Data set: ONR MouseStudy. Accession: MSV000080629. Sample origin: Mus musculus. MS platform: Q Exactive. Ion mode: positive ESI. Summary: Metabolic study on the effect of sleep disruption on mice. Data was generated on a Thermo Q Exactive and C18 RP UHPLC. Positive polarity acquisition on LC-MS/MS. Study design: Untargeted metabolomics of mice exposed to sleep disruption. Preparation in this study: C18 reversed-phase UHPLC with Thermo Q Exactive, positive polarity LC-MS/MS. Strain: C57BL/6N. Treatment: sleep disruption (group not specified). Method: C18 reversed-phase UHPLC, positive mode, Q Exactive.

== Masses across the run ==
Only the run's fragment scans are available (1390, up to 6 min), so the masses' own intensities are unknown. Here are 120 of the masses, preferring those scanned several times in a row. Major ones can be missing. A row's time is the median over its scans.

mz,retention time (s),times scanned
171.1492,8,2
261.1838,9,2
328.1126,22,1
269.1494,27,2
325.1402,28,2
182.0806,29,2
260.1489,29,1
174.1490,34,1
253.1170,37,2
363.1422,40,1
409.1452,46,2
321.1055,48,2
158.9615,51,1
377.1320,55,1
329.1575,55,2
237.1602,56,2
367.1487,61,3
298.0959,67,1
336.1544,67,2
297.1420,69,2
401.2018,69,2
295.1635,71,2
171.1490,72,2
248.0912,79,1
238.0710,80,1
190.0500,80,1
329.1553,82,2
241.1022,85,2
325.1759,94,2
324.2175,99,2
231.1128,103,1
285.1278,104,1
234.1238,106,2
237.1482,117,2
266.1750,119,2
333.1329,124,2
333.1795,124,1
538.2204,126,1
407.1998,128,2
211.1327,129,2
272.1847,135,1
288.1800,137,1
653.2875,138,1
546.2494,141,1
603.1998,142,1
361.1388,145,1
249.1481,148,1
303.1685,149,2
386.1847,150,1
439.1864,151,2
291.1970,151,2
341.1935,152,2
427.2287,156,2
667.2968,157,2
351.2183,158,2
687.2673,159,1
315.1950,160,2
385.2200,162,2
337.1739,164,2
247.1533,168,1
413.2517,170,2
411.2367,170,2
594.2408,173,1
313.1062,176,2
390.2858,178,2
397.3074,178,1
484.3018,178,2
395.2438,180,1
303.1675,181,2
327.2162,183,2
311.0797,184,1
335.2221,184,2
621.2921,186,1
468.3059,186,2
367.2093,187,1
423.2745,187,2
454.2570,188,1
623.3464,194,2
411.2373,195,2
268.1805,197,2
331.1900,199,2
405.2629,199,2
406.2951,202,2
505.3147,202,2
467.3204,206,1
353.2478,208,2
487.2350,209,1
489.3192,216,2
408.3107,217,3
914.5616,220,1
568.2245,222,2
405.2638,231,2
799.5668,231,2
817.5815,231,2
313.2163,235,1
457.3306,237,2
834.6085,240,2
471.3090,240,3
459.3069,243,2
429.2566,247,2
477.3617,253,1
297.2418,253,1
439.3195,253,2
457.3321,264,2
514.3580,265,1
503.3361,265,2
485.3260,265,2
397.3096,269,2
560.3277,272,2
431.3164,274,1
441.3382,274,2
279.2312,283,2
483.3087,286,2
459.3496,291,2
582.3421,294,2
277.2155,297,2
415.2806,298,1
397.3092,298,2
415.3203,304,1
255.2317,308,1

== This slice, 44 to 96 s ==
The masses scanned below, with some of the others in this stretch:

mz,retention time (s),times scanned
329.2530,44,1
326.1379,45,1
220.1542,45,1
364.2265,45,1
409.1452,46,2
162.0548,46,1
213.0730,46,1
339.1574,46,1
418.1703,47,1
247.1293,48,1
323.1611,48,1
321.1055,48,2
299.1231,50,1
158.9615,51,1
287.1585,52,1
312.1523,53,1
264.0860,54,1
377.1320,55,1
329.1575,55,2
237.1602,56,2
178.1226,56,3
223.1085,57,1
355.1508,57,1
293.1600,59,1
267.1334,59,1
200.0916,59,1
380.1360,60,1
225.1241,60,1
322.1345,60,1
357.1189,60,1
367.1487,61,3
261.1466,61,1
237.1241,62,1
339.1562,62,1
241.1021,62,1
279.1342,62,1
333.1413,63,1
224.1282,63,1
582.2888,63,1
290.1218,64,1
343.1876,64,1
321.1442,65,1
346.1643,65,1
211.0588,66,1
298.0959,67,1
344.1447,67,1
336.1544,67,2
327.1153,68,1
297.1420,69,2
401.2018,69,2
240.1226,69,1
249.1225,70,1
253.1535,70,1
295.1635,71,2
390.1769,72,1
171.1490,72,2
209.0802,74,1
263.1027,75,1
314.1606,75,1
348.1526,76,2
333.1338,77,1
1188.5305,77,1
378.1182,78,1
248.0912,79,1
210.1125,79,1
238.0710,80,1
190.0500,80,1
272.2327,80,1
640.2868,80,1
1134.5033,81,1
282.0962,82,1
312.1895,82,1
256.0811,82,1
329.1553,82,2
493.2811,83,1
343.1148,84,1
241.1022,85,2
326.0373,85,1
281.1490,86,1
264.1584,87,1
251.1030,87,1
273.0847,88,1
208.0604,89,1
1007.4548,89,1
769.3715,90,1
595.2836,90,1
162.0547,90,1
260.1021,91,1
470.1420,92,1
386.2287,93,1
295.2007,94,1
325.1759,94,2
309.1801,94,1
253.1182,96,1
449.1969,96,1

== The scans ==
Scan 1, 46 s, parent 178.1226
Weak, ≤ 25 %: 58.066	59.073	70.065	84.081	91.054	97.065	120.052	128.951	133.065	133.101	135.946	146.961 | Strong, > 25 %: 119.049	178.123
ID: [M]+ of C11H16NO, probably trimethyl(phenacyl)azanium, C[N+](C)(C)CC(=O)c1ccccc1. (p = 0.74).
Fragment ions: 178.123 = C11H16NO+ precursor; 119.049 = C8H7O+ (piece *CC(=O)c1ccccc1); 97.065 = C6H9O+; 91.054 = C7H7+; 84.081 = C5H10N+; 70.065 = C4H8N+; 58.066 = C3H8N+ dimethyliminium
Structure candidates for C11H16NO [M]+, most likely first: trimethyl(phenacyl)azanium, C[N+](C)(C)CC(=O)c1ccccc1 (0.74); not listed (0.26)

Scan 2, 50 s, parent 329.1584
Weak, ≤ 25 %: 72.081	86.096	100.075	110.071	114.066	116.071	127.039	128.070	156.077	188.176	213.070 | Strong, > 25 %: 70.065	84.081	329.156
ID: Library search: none. No confident formula. Small ions: 116.071 C5H10NO2+, 86.096 C5H12N+, 84.081 C5H10N+, 72.081 C4H10N+, 70.065 C4H8N+. Commonly read as 86.096 (leucine or isoleucine immonium), 84.081 (lysine or pipecolate immonium), 70.065 (proline immonium), though other structures fit.

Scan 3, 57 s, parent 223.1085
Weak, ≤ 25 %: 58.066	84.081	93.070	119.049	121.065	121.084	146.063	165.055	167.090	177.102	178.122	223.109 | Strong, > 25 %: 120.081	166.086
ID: Ion C11H15N2O3+, likely [M+H]+ of C11H14N2O3; structure open. (p = 0.77).
Fragment ions: 223.109 = C11H15N2O3+ precursor; 177.102 = C10H13N2O+; 166.086 = C9H12NO2+; 165.055 = C9H9O3+; 121.065 = C8H9O+; 120.081 = C8H10N+; 119.049 = C8H7O+; 93.070 = C7H9+; 84.081 = C5H10N+; 58.066 = C3H8N+
Structure candidates for C11H14N2O3 [M+H]+, most likely first: Glycyl-phenylalanine, NCC(=O)NC(Cc1ccccc1)C(=O)O (0.11); not listed (0.89)

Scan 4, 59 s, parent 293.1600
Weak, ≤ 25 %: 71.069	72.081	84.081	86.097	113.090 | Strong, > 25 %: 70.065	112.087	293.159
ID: Ion formula probably C14H21N4O3+. (p = 0.58).
Fragment ions: 293.159 = C14H21N4O3+ precursor; 112.087 = C5H10N3+; 86.097 = C5H12N+; 84.081 = C5H10N+; 72.081 = C4H10N+; 70.065 = C4H8N+

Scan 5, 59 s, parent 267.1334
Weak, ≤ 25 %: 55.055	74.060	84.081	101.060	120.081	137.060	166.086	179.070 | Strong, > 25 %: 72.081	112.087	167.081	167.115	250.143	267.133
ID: [M+H]+ of C13H18N2O4; a weak lead is H-Thr-Phe-OH, CC(O)C(N)C(=O)NC(Cc1ccccc1)C(=O)O or something close to it. (p = 0.50).
Fragment ions: 267.133 = C13H19N2O4+ precursor; 179.070 = C10H11O3+; 167.081 = C8H11N2O2+; 166.086 = C9H12NO2+; 137.060 = C8H9O2+; 120.081 = C8H10N+; 101.060 = C5H9O2+; 84.081 = C5H10N+; 74.060 = C3H8NO+; 72.081 = C4H10N+; 55.055 = C4H7+
Structure candidates for C13H18N2O4 [M+H]+, most likely first: H-Thr-Phe-OH, CC(O)C(N)C(=O)NC(Cc1ccccc1)C(=O)O (0.24); not listed (0.76)

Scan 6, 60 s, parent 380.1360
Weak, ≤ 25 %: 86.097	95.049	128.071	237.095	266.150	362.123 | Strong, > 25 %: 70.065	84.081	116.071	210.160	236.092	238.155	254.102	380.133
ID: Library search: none. Formula candidates: C18H23ClN3O4+ 0.12. Small ions: 116.071 C5H10NO2+, 86.097 C5H12N+, 84.081 C5H10N+, 70.065 C4H8N+. Commonly read as 84.081 (lysine or pipecolate immonium), 70.065 (proline immonium), though other structures fit.

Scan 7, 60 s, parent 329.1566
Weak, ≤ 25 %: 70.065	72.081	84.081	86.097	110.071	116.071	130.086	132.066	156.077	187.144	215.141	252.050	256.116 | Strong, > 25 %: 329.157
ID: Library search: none. Formula candidates: C12H21N6O5+ 0.67. Top candidate: [M+H]+ of C12H20N6O5. Assuming C12H21N6O5+: fragment formulas: 187.144 C9H19N2O2+, 156.077 C6H10N3O2+, 132.066 C5H10NO3+, 130.086 C6H12NO2+, 116.071 C5H10NO2+, 110.071 C5H8N3+, 86.097 C5H12N+, 84.081 C5H10N+, 72.081 C4H10N+, 70.065 C4H8N+.

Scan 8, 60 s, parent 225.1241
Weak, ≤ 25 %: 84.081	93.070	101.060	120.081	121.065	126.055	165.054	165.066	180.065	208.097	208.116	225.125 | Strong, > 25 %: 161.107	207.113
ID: Ion C11H17N2O3+, likely [M+H]+ of C11H16N2O3; structure open. (p = 0.90).
Fragment ions: 225.125 = C11H17N2O3+ precursor; 208.097 = C11H14NO3+; 207.113 = C11H15N2O2+; 180.065 = C9H10NO3+; 165.066 = C8H9N2O2+; 165.054 = C9H9O3+; 161.107 = C10H13N2+; 126.055 = C6H8NO2+; 121.065 = C8H9O+; 120.081 = C8H10N+; 101.060 = C5H9O2+; 93.070 = C7H9+; 84.081 = C5H10N+

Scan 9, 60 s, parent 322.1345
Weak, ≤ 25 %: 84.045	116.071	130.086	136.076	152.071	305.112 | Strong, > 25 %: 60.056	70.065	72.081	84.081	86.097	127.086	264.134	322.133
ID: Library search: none. Formula candidates: C16H18F2N3O2+ 0.25. Small ions: 116.071 C5H10NO2+, 86.097 C5H12N+, 84.081 C5H10N+, 84.045 C4H6NO+, 72.081 C4H10N+, 70.065 C4H8N+. Commonly read as 86.097 (leucine or isoleucine immonium), 84.081 (lysine or pipecolate immonium), 70.065 (proline immonium), though other structures fit.

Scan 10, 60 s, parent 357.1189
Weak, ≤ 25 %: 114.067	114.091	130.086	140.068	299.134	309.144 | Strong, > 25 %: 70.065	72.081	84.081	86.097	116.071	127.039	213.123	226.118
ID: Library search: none. No confident formula. Small ions: 116.071 C5H10NO2+, 86.097 C5H12N+, 84.081 C5H10N+, 72.081 C4H10N+, 70.065 C4H8N+. Commonly read as 86.097 (leucine or isoleucine immonium), 84.081 (lysine or pipecolate immonium), 70.065 (proline immonium), though other structures fit.

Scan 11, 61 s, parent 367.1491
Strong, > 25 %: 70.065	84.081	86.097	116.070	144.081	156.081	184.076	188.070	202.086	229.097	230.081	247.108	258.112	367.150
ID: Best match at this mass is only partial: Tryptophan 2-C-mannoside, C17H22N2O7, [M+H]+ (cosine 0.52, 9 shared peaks). Formula candidates: C17H23N2O7+ 0.85. Top candidate: [M+H]+ of C17H22N2O7. Assuming C17H23N2O7+: fragments: 258.112 C15H16NO3+, 247.108 C13H15N2O3+, 230.081 C13H12NO3+, 229.097 C13H13N2O2+, 202.086 C12H12NO2+, 188.070 C11H10NO2+, 184.076 C12H10NO+, 156.081 C11H10N+, 144.081 C10H10N+, 116.070 C5H10NO2+, 86.097 C5H12N+, 84.081 C5H10N+, 70.065 C4H8N+.

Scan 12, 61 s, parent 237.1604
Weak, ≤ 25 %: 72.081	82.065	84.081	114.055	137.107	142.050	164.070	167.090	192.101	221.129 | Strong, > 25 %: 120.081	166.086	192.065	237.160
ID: Ion formula probably C13H21N2O2+. (p = 0.65).
Fragment ions: 237.160 = C13H21N2O2+ precursor; 221.129 = C12H17N2O2+; 192.101 = C11H14NO2+; 166.086 = C9H12NO2+; 164.070 = C9H10NO2+; 137.107 = C8H13N2+; 120.081 = C8H10N+; 114.055 = C5H8NO2+; 84.081 = C5H10N+; 82.065 = C5H8N+; 72.081 = C4H10N+

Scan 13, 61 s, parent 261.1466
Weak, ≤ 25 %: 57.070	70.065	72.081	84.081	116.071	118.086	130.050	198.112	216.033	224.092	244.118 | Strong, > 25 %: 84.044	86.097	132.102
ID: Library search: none. No confident formula. Small ions: 86.097 C5H12N+, 84.081 C5H10N+, 84.044 C4H6NO+, 72.081 C4H10N+, 70.065 C4H8N+, 57.070 C4H9+. Commonly read as 86.097 (leucine or isoleucine immonium), 84.081 (lysine or pipecolate immonium), 84.044 (glutamate or glutamine fragment), though other structures fit.

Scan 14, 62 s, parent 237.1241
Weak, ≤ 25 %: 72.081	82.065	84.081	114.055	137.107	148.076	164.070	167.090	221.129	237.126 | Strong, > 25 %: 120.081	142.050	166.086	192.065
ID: [M+H]+ of C12H16N2O3; a weak lead is Ala-phe, CC(N)C(=O)NC(Cc1ccccc1)C(=O)O or something close to it. (p = 0.51). Class: Carboxylic acids and derivatives.
Fragment ions: 237.126 = C12H17N2O3+ precursor; 192.065 = C10H10NO3+; 166.086 = C9H12NO2+; 164.070 = C9H10NO2+; 148.076 = C9H10NO+; 142.050 = C6H8NO3+; 137.107 = C8H13N2+; 120.081 = C8H10N+; 114.055 = C5H8NO2+; 84.081 = C5H10N+; 82.065 = C5H8N+; 72.081 = C4H10N+
Structure candidates for C12H16N2O3 [M+H]+, most likely first: Ala-phe, CC(N)C(=O)NC(Cc1ccccc1)C(=O)O (0.10); not listed (0.90)

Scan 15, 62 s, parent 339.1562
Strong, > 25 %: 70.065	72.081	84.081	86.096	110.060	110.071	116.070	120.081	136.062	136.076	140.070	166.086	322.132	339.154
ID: Ion formula probably C16H23N2O6+. This scan alone may not settle the call. (p = 0.57).
Fragment ions: 339.154 = C16H23N2O6+ precursor; 166.086 = C9H12NO2+; 140.070 = C7H10NO2+; 136.076 = C8H10NO+; 120.081 = C8H10N+; 116.070 = C5H10NO2+; 110.060 = C6H8NO+; 86.096 = C5H12N+; 84.081 = C5H10N+; 72.081 = C4H10N+; 70.065 = C4H8N+

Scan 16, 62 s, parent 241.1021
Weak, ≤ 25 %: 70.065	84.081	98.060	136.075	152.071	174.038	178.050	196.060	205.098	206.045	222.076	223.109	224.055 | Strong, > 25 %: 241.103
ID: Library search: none. No confident formula. Small ions: 152.071 C8H10NO2+, 84.081 C5H10N+, 70.065 C4H8N+. Commonly read as 84.081 (lysine or pipecolate immonium), 70.065 (proline immonium), though other structures fit.

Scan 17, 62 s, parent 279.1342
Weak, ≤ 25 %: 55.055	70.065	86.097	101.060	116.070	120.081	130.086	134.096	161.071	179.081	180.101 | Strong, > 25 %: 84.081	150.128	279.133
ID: Ion formula probably C14H19N2O4+. This scan alone may not settle the call. (p = 0.72).
Fragment ions: 279.133 = C14H19N2O4+ precursor; 180.101 = C10H14NO2+; 179.081 = C9H11N2O2+; 161.071 = C9H9N2O+; 150.128 = C10H16N+; 134.096 = C9H12N+; 130.086 = C6H12NO2+; 120.081 = C8H10N+; 116.070 = C5H10NO2+; 101.060 = C5H9O2+; 86.097 = C5H12N+; 84.081 = C5H10N+; 70.065 = C4H8N+; 55.055 = C4H7+

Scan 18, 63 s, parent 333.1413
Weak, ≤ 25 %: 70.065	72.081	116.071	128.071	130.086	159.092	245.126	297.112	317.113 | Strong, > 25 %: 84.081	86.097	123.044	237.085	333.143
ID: Ion formula probably C15H22N2NaO5+. This ion alone may not settle the call. (p = 0.52).
Fragment ions: 333.143 = C15H22N2NaO5+ precursor; 245.126 = C12H18N2NaO2+; 237.085 = C9H14N2NaO4+; 159.092 = C10H11N2+; 130.086 = C6H12NO2+; 128.071 = C6H10NO2+; 123.044 = C7H7O2+; 116.071 = C5H10NO2+; 86.097 = C5H12N+; 84.081 = C5H10N+; 72.081 = C4H10N+; 70.065 = C4H8N+

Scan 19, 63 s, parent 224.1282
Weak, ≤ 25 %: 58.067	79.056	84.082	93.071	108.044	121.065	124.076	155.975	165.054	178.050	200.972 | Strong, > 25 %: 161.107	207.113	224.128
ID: Ion formula probably C12H18NO3+. This scan alone may not settle the call. Some main peaks are unassigned, so the spectrum may be mixed.

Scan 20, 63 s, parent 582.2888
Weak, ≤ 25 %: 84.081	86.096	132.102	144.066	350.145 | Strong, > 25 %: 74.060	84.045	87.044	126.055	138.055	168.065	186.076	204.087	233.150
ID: Ion formula probably C29H44NO11+. (p = 0.68).
Fragment ions: 350.145 = C14H24NO9+; 204.087 = C8H14NO5+; 186.076 = C8H12NO4+; 168.065 = C8H10NO3+; 144.066 = C6H10NO3+; 138.055 = C7H8NO2+; 132.102 = C6H14NO2+; 126.055 = C6H8NO2+; 87.044 = C4H7O2+; 86.096 = C5H12N+; 84.081 = C5H10N+; 84.045 = C4H6NO+; 74.060 = C3H8NO+

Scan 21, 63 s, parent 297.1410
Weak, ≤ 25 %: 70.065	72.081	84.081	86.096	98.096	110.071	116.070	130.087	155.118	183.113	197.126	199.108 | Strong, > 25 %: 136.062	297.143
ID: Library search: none. No confident formula. Small ions: 130.087 C6H12NO2+, 116.070 C5H10NO2+, 98.096 C6H12N+, 86.096 C5H12N+, 84.081 C5H10N+, 72.081 C4H10N+, 70.065 C4H8N+. Commonly read as 84.081 (lysine or pipecolate immonium), though other structures fit.

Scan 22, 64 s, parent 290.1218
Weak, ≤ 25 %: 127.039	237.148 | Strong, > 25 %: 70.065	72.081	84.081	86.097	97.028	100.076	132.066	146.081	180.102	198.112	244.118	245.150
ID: Ion C12H20NO7+, likely [M+H]+ of C12H19NO7; structure open. This scan alone may not settle the call. (p = 0.75).
Fragment ions: 244.118 = C11H18NO5+; 198.112 = C10H16NO3+; 180.102 = C10H14NO2+; 146.081 = C6H12NO3+; 132.066 = C5H10NO3+; 127.039 = C6H7O3+; 100.076 = C5H10NO+; 97.028 = C5H5O2+; 86.097 = C5H12N+; 84.081 = C5H10N+; 72.081 = C4H10N+; 70.065 = C4H8N+

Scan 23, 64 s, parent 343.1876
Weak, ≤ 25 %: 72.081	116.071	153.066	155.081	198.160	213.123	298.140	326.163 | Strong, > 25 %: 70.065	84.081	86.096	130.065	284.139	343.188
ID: Ion C17H23N6O2+, likely [M+H]+ of C17H22N6O2; structure open. This scan alone may not settle the call. (p = 0.84).
Fragment ions: 343.188 = C17H23N6O2+ precursor; 284.139 = C16H18N3O2+; 155.081 = C7H11N2O2+; 153.066 = C7H9N2O2+; 130.065 = C9H8N+; 116.071 = C5H10NO2+; 86.096 = C5H12N+; 84.081 = C5H10N+; 72.081 = C4H10N+; 70.065 = C4H8N+
Structure candidates for C17H22N6O2 [M+H]+, most likely first: NC(N)=NCCCC1NC(=O)C(Cc2c[nH]c3ccccc23)NC1=O (0.40); not listed (0.60)

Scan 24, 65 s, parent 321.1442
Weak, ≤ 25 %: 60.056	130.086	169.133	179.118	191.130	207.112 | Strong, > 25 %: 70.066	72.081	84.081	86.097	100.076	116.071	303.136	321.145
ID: Level 4: C16H20N2O5 | [M+H]+.
Fragment ions: 321.145 = C16H21N2O5+ precursor; 303.136 = C16H19N2O4+; 207.112 = C11H15N2O2+; 191.130 = C12H17NO+•; 179.118 = C10H15N2O+; 169.133 = C9H17N2O+; 130.086 = C6H12NO2+; 116.071 = C5H10NO2+; 100.076 = C5H10NO+; 86.097 = C5H12N+; 84.081 = C5H10N+; 72.081 = C4H10N+; 70.066 = C4H8N+

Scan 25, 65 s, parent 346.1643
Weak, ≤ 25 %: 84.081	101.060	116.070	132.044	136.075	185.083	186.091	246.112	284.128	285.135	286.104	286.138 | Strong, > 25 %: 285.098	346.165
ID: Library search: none. Formula candidates: C19H24NO5+ 0.76. Assuming C19H24NO5+: assigned ions: 284.128 C17H18NO3+, 246.112 C14H16NO3+, 186.091 C12H12NO+, 136.075 C8H10NO+, 132.044 C8H6NO+, 116.070 C5H10NO2+, 101.060 C5H9O2+, 84.081 C5H10N+.

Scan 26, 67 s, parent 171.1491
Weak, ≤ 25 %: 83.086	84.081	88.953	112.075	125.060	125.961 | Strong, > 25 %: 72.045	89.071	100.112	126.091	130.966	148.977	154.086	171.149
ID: The ion is C9H19N2O+. This scan alone may not settle the call.

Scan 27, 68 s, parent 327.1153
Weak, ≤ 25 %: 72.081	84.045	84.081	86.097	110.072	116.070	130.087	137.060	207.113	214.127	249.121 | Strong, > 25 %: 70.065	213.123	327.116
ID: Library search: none. Formula candidates: C12H20N2NaO7+ 0.08. Small ions: 130.087 C6H12NO2+, 116.070 C5H10NO2+, 86.097 C5H12N+, 84.081 C5H10N+, 84.045 C4H6NO+, 72.081 C4H10N+, 70.065 C4H8N+. Commonly read as 86.097 (leucine or isoleucine immonium), 84.081 (lysine or pipecolate immonium), 70.065 (proline immonium), though other structures fit.

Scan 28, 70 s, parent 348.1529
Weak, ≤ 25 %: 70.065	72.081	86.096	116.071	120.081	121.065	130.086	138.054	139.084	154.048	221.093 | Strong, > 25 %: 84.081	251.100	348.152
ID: Ion formula probably C15H23N3NaO5+. This ion alone may not settle the call. (p = 0.73).
Fragment ions: 348.152 = C15H23N3NaO5+ precursor; 251.100 = C10H16N2NaO4+; 154.048 = C5H9NNaO3+; 139.084 = C5H12N2NaO+; 130.086 = C6H12NO2+; 121.065 = C8H9O+; 120.081 = C8H10N+; 116.071 = C5H10NO2+; 86.096 = C5H12N+; 84.081 = C5H10N+; 72.081 = C4H10N+; 70.065 = C4H8N+

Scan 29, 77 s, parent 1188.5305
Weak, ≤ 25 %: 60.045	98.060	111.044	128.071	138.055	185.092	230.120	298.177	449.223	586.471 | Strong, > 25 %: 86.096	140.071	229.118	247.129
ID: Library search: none. No confident formula. Small ions: 86.096 C5H12N+, 60.045 C2H6NO+. Commonly read as 86.096 (leucine or isoleucine immonium), though other structures fit.

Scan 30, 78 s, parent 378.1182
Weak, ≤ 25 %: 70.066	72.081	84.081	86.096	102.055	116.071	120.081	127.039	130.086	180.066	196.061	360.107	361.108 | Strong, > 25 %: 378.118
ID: Formula only (level 4): ion C18H20NO8+; adduct uncertain.
Fragment ions: 378.118 = C18H20NO8+ precursor; 360.107 = C18H18NO7+; 196.061 = C9H10NO4+; 180.066 = C9H10NO3+; 130.086 = C6H12NO2+; 127.039 = C6H7O3+; 120.081 = C8H10N+; 116.071 = C5H10NO2+; 102.055 = C4H8NO2+; 86.096 = C5H12N+; 84.081 = C5H10N+; 72.081 = C4H10N+; 70.066 = C4H8N+

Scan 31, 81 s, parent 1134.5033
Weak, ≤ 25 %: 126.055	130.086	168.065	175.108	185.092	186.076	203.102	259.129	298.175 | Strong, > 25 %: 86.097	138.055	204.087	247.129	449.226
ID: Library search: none. No confident formula. Small ions: 86.097 C5H12N+. Commonly read as 86.097 (leucine or isoleucine immonium), though other structures fit.

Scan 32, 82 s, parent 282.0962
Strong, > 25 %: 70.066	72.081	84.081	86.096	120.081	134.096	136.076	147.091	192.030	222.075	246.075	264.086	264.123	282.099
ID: Ion formula probably C13H16NO6+. (p = 0.69).
Fragment ions: 282.099 = C13H16NO6+ precursor; 264.086 = C13H14NO5+; 246.075 = C13H12NO4+; 222.075 = C11H12NO4+; 192.030 = C9H6NO4+; 136.076 = C8H10NO+; 134.096 = C9H12N+; 120.081 = C8H10N+; 86.096 = C5H12N+; 84.081 = C5H10N+; 72.081 = C4H10N+; 70.066 = C4H8N+

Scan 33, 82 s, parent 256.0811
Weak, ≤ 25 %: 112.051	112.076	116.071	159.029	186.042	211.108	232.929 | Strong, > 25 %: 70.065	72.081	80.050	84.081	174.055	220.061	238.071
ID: The ion is C11H14NO6+. (p = 0.97).
Fragment ions: 238.071 = C11H12NO5+; 220.061 = C11H10NO4+; 174.055 = C10H8NO2+; 159.029 = C6H7O5+; 116.071 = C5H10NO2+; 112.076 = C6H10NO+; 84.081 = C5H10N+; 80.050 = C5H6N+; 72.081 = C4H10N+; 70.065 = C4H8N+

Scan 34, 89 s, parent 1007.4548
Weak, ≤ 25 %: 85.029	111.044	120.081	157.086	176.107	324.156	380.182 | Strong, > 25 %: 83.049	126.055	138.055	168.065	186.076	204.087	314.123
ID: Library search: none. No confident formula. Small ions: 157.086 C8H13O3+, 120.081 C8H10N+, 111.044 C6H7O2+, 85.029 C4H5O2+, 83.049 C5H7O+. Commonly read as 120.081 (phenylalanine immonium), though other structures fit.

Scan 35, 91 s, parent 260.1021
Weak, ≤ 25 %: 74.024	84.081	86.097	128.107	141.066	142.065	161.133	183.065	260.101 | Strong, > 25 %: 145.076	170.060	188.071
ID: The ion is C13H14N3O3+. (p = 0.94).
Fragment ions: 260.101 = C13H14N3O3+ precursor; 188.071 = C11H10NO2+; 170.060 = C11H8NO+; 145.076 = C9H9N2+; 142.065 = C10H8N+; 141.066 = C6H9N2O2+; 84.081 = C5H10N+; 74.024 = C2H4NO2+

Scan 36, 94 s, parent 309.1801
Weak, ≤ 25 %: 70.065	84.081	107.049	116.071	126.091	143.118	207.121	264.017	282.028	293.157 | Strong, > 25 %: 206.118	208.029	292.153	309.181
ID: The ion is C16H25N2O4+. (p = 0.98).
Fragment ions: 309.181 = C16H25N2O4+ precursor; 292.153 = C16H22NO4+; 206.118 = C12H16NO2+; 143.118 = C7H15N2O+; 126.091 = C7H12NO+; 116.071 = C5H10NO2+; 107.049 = C7H7O+; 84.081 = C5H10N+; 70.065 = C4H8N+
Structure candidates for C16H24N2O4 [M+H]+, most likely first: NCCCN(CCCC(=O)O)C(=O)CCc1ccc(O)cc1 (in silico) (0.14); not listed (0.86)

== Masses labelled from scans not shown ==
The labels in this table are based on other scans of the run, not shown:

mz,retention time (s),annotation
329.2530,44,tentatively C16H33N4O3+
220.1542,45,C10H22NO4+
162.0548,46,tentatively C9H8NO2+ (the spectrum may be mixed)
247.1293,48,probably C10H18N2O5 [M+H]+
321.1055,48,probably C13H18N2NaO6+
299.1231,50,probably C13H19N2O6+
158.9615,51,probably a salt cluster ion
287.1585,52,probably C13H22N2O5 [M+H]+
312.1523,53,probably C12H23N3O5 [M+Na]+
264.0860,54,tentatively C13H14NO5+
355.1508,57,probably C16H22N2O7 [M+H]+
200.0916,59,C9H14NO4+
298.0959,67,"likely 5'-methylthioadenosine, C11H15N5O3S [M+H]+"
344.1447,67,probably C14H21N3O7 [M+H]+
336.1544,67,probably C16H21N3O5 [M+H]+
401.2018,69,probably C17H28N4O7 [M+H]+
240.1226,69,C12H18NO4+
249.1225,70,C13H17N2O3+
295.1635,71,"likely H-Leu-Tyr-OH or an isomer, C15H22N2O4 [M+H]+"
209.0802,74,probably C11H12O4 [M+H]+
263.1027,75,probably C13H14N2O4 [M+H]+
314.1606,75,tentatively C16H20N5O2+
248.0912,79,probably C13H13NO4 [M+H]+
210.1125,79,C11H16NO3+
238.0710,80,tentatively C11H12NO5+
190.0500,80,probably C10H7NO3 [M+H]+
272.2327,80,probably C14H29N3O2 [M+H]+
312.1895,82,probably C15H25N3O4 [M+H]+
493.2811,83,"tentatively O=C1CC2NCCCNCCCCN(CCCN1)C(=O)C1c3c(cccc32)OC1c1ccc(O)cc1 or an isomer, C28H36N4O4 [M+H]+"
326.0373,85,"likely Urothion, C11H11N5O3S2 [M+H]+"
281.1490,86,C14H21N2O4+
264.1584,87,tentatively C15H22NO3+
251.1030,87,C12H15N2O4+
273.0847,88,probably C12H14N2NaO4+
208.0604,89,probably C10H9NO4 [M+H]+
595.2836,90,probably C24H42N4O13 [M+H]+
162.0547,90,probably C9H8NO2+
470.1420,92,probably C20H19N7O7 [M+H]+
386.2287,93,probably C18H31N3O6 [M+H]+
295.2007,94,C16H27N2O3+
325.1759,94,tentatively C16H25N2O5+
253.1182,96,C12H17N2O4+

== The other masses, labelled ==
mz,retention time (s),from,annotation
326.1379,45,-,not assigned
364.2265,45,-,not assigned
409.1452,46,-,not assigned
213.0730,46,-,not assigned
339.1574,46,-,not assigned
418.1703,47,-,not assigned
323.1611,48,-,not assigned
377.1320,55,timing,probably [M+Na]+ of the molecule that gives 355.1508 (C16H22N2O7)
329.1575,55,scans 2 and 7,not assigned
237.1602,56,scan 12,tentatively C13H21N2O2+
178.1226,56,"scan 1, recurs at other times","likely trimethyl(phenacyl)azanium, C11H16NO [M]+ (perhaps background, or a peak's tail)"
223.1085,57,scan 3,probably C11H14N2O3 [M+H]+
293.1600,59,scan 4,tentatively C14H21N4O3+
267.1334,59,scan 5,"tentatively H-Thr-Phe-OH or an isomer, C13H18N2O4 [M+H]+"
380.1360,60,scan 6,not assigned
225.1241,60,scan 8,probably C11H16N2O3 [M+H]+
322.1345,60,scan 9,not assigned
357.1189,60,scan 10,not assigned
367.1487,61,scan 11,not assigned
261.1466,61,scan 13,not assigned
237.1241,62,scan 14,"tentatively Ala-phe or an isomer, C12H16N2O3 [M+H]+"
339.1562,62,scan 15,tentatively C16H23N2O6+
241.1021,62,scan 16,not assigned
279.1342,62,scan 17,tentatively C14H19N2O4+
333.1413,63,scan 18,tentatively C15H22N2NaO5+
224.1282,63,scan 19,tentatively C12H18NO3+ (the spectrum may be mixed)
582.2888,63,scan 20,tentatively C29H44NO11+
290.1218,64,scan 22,probably C12H19NO7 [M+H]+
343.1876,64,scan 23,probably C17H22N6O2 [M+H]+
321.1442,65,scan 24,probably C16H20N2O5 [M+H]+
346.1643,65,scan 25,not assigned
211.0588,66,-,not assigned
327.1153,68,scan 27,not assigned
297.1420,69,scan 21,not assigned
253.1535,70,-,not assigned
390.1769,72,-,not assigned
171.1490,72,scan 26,probably C9H19N2O+
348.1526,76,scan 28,tentatively C15H23N3NaO5+
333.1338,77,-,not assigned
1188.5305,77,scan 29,not assigned
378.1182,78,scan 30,C18H20NO8+
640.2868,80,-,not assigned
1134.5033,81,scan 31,not assigned
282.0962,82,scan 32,tentatively C13H16NO6+
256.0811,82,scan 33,C11H14NO6+
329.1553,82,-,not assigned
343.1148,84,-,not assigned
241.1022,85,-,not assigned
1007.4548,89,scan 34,not assigned
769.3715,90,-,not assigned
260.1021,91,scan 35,C13H14N3O3+
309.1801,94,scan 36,C16H25N2O4+
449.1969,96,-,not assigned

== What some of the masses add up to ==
- At 57 s, 2 masses probably come from one molecule, C16H22N2O7: 355.1508 [M+H]+ and 377.1320 [M+Na]+.